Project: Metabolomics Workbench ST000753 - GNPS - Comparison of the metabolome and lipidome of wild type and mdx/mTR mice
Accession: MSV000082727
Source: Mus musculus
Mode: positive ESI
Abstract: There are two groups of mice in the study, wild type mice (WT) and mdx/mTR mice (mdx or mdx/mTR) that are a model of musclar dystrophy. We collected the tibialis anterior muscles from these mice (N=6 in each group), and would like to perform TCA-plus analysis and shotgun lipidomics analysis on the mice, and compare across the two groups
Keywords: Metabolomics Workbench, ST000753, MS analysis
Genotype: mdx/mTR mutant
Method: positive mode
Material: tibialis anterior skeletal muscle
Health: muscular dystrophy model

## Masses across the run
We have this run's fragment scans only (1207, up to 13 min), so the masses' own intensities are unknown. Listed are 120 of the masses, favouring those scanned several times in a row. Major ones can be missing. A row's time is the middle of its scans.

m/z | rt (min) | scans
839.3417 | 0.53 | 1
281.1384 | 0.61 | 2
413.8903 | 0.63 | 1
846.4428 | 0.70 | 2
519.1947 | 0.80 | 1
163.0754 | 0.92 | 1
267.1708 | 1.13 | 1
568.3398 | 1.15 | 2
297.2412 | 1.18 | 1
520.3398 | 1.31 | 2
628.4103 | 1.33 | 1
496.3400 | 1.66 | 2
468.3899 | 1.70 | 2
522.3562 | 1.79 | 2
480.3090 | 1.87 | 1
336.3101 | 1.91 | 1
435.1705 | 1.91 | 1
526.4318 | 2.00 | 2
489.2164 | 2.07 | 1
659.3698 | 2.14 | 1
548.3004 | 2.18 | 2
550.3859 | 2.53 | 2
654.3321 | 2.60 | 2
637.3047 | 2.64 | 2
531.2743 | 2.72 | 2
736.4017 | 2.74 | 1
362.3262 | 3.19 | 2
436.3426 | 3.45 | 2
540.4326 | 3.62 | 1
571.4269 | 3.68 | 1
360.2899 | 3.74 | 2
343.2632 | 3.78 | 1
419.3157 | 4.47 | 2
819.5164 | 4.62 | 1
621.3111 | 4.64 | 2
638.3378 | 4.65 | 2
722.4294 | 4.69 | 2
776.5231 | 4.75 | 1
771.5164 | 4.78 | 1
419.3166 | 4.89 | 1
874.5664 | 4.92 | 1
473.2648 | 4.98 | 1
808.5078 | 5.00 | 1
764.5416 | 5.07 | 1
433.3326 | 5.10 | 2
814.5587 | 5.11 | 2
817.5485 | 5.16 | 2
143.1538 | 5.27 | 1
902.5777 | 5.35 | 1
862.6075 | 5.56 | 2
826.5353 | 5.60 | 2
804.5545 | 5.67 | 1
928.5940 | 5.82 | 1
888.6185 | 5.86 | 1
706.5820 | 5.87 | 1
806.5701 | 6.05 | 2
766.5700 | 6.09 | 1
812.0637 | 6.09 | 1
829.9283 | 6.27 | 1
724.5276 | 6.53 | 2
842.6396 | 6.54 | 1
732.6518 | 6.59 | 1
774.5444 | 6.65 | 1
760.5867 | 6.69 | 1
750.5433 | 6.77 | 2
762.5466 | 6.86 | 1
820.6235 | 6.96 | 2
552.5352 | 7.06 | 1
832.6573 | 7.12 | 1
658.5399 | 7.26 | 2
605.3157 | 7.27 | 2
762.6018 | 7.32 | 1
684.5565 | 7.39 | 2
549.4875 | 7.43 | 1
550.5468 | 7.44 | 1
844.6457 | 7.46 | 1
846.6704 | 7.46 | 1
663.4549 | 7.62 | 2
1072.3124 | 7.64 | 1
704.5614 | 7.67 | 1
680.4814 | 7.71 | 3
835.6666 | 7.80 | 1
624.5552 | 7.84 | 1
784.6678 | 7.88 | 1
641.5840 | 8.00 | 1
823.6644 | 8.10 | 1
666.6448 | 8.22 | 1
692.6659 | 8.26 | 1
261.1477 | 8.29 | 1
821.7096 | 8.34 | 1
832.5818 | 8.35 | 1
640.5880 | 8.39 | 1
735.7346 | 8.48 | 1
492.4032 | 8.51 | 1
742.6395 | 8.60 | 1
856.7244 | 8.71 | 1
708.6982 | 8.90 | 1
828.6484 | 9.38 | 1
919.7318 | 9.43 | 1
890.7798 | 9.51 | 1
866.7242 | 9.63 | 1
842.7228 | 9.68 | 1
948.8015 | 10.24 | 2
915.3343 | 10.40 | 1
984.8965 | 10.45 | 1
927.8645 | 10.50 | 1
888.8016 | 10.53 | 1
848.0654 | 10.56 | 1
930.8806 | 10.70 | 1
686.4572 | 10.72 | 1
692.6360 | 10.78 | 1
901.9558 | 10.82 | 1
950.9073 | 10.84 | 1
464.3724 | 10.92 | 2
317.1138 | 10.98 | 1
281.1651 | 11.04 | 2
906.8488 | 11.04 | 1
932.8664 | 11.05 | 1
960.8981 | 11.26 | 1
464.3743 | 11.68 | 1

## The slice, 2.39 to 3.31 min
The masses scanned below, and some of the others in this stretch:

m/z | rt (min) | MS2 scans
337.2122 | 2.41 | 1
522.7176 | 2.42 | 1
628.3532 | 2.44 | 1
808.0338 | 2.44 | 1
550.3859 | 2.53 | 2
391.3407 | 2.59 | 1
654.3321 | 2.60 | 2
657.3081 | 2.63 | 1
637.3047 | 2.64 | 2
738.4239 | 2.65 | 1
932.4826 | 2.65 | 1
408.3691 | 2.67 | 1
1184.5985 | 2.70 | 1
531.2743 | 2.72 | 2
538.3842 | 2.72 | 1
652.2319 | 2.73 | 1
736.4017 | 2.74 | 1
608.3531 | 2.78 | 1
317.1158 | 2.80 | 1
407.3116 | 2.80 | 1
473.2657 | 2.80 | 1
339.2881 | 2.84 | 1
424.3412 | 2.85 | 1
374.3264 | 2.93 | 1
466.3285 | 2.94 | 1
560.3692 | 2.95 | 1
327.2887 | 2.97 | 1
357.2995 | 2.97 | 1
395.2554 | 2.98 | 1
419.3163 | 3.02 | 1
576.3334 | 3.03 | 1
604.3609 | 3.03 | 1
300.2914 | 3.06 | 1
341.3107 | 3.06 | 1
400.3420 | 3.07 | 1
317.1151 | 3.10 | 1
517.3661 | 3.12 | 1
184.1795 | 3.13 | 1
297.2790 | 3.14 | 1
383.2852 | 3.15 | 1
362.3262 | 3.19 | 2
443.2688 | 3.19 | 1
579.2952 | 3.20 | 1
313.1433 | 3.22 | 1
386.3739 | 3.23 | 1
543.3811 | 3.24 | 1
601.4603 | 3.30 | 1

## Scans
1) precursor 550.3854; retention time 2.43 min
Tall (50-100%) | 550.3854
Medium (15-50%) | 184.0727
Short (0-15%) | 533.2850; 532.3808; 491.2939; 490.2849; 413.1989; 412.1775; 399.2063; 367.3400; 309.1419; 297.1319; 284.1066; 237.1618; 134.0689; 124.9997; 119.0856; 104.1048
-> Probably LPC 20:1, C28H56NO7P, as [M+H]+. (p = 0.77).
Fragment ions:
- m/z 550.3854 C28H57NO7P+ (precursor)
- m/z 184.0727 C5H15NO4P+
- m/z 119.0856 C9H11+

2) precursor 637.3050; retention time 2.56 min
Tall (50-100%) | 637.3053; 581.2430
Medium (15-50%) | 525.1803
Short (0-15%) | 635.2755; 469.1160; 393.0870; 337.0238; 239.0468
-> Ion formula probably C33H51O8P2+. Another ion of the same compound would help confirm this. (p = 0.76).
Fragment ions:
- m/z 637.3053 C33H51O8P2+ (precursor)
- m/z 581.2430 C29H43O8P2+ (loss of C4H8)
- m/z 525.1803 C25H35O8P2+ (loss of C8H16)
- m/z 469.1160 C21H27O8P2+ (loss of C12H24)
- m/z 393.0870 C15H23O8P2+

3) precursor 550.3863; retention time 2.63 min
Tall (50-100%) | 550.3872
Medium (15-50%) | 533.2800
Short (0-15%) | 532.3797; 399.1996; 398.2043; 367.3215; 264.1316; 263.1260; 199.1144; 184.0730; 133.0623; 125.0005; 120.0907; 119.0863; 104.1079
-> Lipid: LPC 20:1 (C28H56NO7P, [M+H]+).
Fragment ions:
- m/z 550.3872 C28H57NO7P+ (precursor)
- m/z 184.0730 C5H15NO4P+
- m/z 125.0005 C2H6O4P+
- m/z 119.0863 C9H11+
- m/z 104.1079 C5H14NO+

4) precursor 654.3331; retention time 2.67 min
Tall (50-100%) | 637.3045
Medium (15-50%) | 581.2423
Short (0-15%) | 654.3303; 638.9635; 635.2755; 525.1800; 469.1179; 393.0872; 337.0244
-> Tentatively CC(C)(C)c1ccc(OP2(=O)OCC3(CO2)COP(=O)(Oc2ccc(C(C)(C)C)cc2C(C)(C)C)OC3)c(C(C)(C)C)c1 (C33H50O8P2, [M+NH4]+). (p = 0.63).
Fragment ions:
- m/z 654.3303 C33H54NO8P2+ (precursor)
- m/z 637.3045 C33H51O8P2+ (loss of NH3)
- m/z 581.2423 C29H43O8P2+ (loss of C4H11N)
- m/z 525.1800 C25H35O8P2+ (loss of C8H19N)
- m/z 393.0872 C15H23O8P2+
Chance of each structure for C33H50O8P2 [M+NH4]+:
- 63% CC(C)(C)c1ccc(OP2(=O)OCC3(CO2)COP(=O)(Oc2ccc(C(C)(C)C)cc2C(C)(C)C)OC3)c(C(C)(C)C)c1
- 37% other

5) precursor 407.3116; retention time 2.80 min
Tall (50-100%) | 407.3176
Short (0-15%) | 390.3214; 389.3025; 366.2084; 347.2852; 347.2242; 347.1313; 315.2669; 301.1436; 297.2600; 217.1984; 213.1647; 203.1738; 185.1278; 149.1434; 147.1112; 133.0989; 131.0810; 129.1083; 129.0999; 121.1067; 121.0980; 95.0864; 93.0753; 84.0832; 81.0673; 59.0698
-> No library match. No confident formula. By mass alone: 131.0810 C5H11N2O2+, 95.0864 C7H11+.

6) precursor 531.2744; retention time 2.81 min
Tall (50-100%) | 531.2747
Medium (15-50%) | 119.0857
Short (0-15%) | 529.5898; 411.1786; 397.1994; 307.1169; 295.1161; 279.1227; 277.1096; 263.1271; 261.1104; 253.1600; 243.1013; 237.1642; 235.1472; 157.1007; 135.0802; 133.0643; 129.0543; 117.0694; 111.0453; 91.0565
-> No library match. Formula candidates: C33H39O6+, score 0.33. By mass alone: 119.0857 C9H11+.

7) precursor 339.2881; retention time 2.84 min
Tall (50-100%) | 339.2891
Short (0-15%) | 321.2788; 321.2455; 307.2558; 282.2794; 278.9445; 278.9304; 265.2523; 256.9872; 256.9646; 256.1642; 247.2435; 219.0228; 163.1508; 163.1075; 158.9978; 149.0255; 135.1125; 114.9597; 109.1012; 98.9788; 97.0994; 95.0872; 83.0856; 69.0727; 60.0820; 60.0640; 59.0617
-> Ion formula probably C21H39O3+. Another ion of the same compound would help confirm this.

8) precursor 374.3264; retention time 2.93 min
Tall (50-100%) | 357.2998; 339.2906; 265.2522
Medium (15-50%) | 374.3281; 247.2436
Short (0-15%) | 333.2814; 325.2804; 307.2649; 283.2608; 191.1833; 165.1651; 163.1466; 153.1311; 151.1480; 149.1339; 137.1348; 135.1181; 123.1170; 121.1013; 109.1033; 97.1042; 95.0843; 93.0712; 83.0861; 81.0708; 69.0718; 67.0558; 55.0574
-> [M+NH4]+ of MG 18:1, C21H40O4. (p = 0.91).
Fragment ions:
- m/z 374.3281 C21H44NO4+ (precursor)
- m/z 357.2998 C21H41O4+ (loss of NH3)
- m/z 339.2906 C21H39O3+ (loss of H2O + NH3)
- m/z 265.2522 C18H33O+
- m/z 121.1013 C9H13+

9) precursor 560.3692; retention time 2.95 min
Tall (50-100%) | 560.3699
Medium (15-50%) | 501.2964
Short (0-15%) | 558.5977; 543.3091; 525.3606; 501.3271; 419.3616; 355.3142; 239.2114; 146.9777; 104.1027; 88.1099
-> A weak lead: LPC 19:0, C27H56NO7P, [M+Na]+. (p = 0.65).
Fragment ions:
- m/z 560.3699 C27H56NNaO7P+ (precursor)
- m/z 501.2964 C24H47NaO7P+ (loss of C3H9N)

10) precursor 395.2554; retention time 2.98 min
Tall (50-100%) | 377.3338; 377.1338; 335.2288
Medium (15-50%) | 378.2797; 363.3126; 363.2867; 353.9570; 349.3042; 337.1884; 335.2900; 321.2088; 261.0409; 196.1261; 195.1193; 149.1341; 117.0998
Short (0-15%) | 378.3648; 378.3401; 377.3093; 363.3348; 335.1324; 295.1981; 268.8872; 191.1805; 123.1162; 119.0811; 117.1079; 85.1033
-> Elutes with scan 8, and together they fit one molecule, C21H40O4, as [M+NH4]+ there and [M+K]+ here. From this scan alone: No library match. No confident formula. By mass alone: 123.1162 C9H15+, 119.0811 C4H11N2O2+.

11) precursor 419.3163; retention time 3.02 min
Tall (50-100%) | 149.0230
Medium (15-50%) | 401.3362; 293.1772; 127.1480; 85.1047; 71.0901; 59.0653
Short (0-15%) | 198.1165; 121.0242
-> Ion formula probably C26H43O4+. This spectrum alone may not be enough to confirm it. (p = 0.72).
Fragment ions:
- m/z 149.0230 C8H5O3+
- m/z 127.1480 C9H19+
Chance of each structure for C26H42O4 [M+H]+:
- 19% Diisononyl phthalate, CC(C)CCCCCCOC(=O)c1ccccc1C(=O)OCCCCCCC(C)C
- 15% Maxacalcitol, C=C1C(=CC=C2CCCC3(C)C2CCC3C(C)OCCC(C)(C)O)CC(O)CC1O
- 6% Bis(3,5,5-trimethylhexyl) phthalate, CC(CCOC(=O)c1ccccc1C(=O)OCCC(C)CC(C)(C)C)CC(C)(C)C
- 4% Dinonyl phthalate, CCCCCCCCCOC(=O)c1ccccc1C(=O)OCCCCCCCCC
- 56% other

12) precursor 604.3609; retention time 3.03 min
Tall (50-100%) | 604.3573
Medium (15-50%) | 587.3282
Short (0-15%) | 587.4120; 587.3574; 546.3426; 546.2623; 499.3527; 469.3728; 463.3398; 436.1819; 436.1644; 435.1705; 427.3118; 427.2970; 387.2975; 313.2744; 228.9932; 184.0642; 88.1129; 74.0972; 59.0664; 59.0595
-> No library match. No confident formula. Neutral losses: C2H8NO4P to 463.3398. By mass alone: 88.1129 C5H14N+, 74.0972 C4H12N+, 59.0595 C2H7N2+.

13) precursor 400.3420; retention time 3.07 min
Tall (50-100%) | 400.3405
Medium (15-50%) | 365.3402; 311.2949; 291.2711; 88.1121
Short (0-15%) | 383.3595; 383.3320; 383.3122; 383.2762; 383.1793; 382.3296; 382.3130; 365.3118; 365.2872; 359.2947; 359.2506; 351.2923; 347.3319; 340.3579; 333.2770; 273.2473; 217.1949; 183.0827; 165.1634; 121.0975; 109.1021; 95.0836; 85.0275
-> The ion is C23H46NO4+.

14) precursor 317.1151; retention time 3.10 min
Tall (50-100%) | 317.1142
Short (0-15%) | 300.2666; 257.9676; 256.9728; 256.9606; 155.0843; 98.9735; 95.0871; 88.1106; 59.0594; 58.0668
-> Ion formula probably C16H22KO4+. Another ion of the same compound would help confirm this.

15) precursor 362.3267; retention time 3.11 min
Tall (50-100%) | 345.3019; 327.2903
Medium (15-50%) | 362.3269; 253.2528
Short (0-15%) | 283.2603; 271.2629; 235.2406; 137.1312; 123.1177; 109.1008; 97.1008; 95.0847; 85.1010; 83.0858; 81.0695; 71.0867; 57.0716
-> Probably MG 17:0, C20H40O4, as [M+NH4]+. (p = 0.83).
Fragment ions:
- m/z 362.3269 C20H44NO4+ (precursor)
- m/z 345.3019 C20H41O4+ (loss of NH3)
- m/z 327.2903 C20H39O3+ (loss of H2O + NH3)
- m/z 271.2629 C17H35O2+ (loss of C3H9NO2)
- m/z 253.2528 C17H33O+

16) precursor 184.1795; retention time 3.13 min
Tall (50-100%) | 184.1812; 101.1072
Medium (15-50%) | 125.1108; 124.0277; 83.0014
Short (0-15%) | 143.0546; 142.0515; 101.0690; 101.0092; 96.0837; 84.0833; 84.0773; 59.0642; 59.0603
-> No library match. No confident formula. By mass alone: 101.1072 C5H13N2+, 59.0603 C2H7N2+.

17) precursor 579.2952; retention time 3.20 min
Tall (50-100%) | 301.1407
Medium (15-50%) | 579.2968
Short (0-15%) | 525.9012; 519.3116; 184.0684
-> Ion formula probably C32H44NaO8+. This scan alone may not settle the call. (p = 0.82).
Fragment ions:
- m/z 579.2968 C32H44NaO8+ (precursor)
- m/z 301.1407 C16H22NaO4+

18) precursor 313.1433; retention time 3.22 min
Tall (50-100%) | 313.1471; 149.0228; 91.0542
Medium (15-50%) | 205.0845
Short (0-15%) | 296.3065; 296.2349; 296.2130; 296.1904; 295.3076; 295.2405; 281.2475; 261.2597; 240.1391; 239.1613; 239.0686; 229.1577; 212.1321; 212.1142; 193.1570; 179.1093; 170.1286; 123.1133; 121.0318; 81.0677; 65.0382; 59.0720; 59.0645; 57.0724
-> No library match. Formula candidates: C19H21O4+, score 0.89. If right, neutral C19H20O4, [M+H]+. Under C19H21O4+: assigned product ions: 239.0686 C15H11O3+, 205.0845 C12H13O3+, 149.0228 C8H5O3+, 91.0542 C7H7+, 65.0382 C5H5+.

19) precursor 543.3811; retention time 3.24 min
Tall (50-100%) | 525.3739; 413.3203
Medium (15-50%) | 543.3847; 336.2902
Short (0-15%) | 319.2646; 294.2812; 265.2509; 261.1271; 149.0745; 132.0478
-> Likely formula C29H54N2O5S ([M+H]+, ion C29H55N2O5S+). (p = 0.95). Likely class: Fatty Acyls.
Fragment ions:
- m/z 543.3847 C29H55N2O5S+ (precursor)
- m/z 525.3739 C29H53N2O4S+ (loss of H2O)
- m/z 413.3203 C23H45N2O2S+ (loss of C6H10O3)
- m/z 336.2902 C21H38NO2+
- m/z 149.0745 C5H13N2OS+
Chance of each structure for C29H54N2O5S [M+H]+:
- 17% CCCCCCCCC=CCCCCCCCC(=O)SCCNC(=O)CCNC(=O)C(O)C(C)(C)CO (in silico)
- 83% other

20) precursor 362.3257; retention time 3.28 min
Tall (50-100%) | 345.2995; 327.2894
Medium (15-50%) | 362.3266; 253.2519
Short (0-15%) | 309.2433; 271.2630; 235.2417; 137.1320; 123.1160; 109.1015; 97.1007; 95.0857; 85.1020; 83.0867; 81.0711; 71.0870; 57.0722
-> Probably MG 17:0, C20H40O4, as [M+NH4]+. (p = 0.83).
Fragment ions:
- m/z 362.3266 C20H44NO4+ (precursor)
- m/z 345.2995 C20H41O4+ (loss of NH3)
- m/z 327.2894 C20H39O3+ (loss of H2O + NH3)
- m/z 271.2630 C17H35O2+ (loss of C3H9NO2)
- m/z 253.2519 C17H33O+

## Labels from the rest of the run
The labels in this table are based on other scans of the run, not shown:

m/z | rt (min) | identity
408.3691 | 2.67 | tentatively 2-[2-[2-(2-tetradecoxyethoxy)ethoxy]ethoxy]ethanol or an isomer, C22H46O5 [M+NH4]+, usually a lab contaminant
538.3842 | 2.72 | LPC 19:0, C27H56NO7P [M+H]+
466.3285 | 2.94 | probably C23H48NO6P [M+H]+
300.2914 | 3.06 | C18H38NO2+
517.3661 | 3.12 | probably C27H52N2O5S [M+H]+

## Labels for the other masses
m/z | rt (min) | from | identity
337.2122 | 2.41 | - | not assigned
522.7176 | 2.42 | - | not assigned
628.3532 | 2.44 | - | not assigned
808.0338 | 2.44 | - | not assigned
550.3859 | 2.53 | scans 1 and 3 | likely LPC 20:1, C28H56NO7P [M+H]+
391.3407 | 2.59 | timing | probably [M+H]+ of the molecule that gives 408.3691 (C22H46O5), usually a lab contaminant
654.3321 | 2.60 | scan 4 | tentatively CC(C)(C)c1ccc(OP2(=O)OCC3(CO2)COP(=O)(Oc2ccc(C(C)(C)C)cc2C(C)(C)C)OC3)c(C(C)(C)C)c1, C33H50O8P2 [M+NH4]+, usually a lab contaminant
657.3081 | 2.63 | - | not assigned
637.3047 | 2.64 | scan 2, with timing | probably [M+H]+ of the molecule that gives 654.3321 (C33H50O8P2), usually a lab contaminant
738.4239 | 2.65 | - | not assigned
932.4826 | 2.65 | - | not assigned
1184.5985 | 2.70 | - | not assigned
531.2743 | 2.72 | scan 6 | not assigned
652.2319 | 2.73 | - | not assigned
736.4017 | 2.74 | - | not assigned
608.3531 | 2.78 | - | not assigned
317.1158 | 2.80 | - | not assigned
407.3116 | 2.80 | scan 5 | not assigned
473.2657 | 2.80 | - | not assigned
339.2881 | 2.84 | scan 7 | tentatively C21H39O3+
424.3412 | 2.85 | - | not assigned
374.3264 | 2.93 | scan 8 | MG 18:1, C21H40O4 [M+NH4]+
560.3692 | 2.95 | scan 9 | tentatively LPC 19:0, C27H56NO7P [M+Na]+
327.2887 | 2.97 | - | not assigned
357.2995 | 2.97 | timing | probably [M+H]+ of the molecule that gives 374.3264 (MG 18:1)
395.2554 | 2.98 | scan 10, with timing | probably [M+K]+ of the molecule that gives 374.3264 (MG 18:1)
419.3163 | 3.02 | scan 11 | tentatively C26H43O4+
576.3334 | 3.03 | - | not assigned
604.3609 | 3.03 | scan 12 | not assigned
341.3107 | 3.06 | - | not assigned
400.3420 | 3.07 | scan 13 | probably C23H46NO4+
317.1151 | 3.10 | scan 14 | tentatively C16H22KO4+
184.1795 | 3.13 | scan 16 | not assigned
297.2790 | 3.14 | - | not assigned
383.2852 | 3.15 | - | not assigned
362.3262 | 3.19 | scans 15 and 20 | likely MG 17:0, C20H40O4 [M+NH4]+
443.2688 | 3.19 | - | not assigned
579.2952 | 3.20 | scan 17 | tentatively C32H44NaO8+
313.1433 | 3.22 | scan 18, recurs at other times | not assigned (perhaps background, or a peak's tail)
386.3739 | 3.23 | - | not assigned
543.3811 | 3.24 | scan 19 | probably C29H54N2O5S [M+H]+
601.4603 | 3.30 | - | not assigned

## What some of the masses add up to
- At 2.60 min, 2 masses probably come from one molecule, tentatively CC(C)(C)c1ccc(OP2(=O)OCC3(CO2)COP(=O)(Oc2ccc(C(C)(C)C)cc2C(C)(C)C)OC3)c(C(C)(C)C)c1 (C33H50O8P2), usually a lab contaminant: 654.3321 [M+NH4]+ and 637.3047 [M+H]+.
- At 2.67 min, 2 masses probably come from one molecule, tentatively 2-[2-[2-(2-tetradecoxyethoxy)ethoxy]ethoxy]ethanol or an isomer (C22H46O5), usually a lab contaminant: 408.3691 [M+NH4]+ and 391.3407 [M+H]+.
- At 2.93 min, 3 masses probably come from one molecule, MG 18:1 (C21H40O4): 374.3264 [M+NH4]+, 357.2995 [M+H]+ and 395.2554 [M+K]+.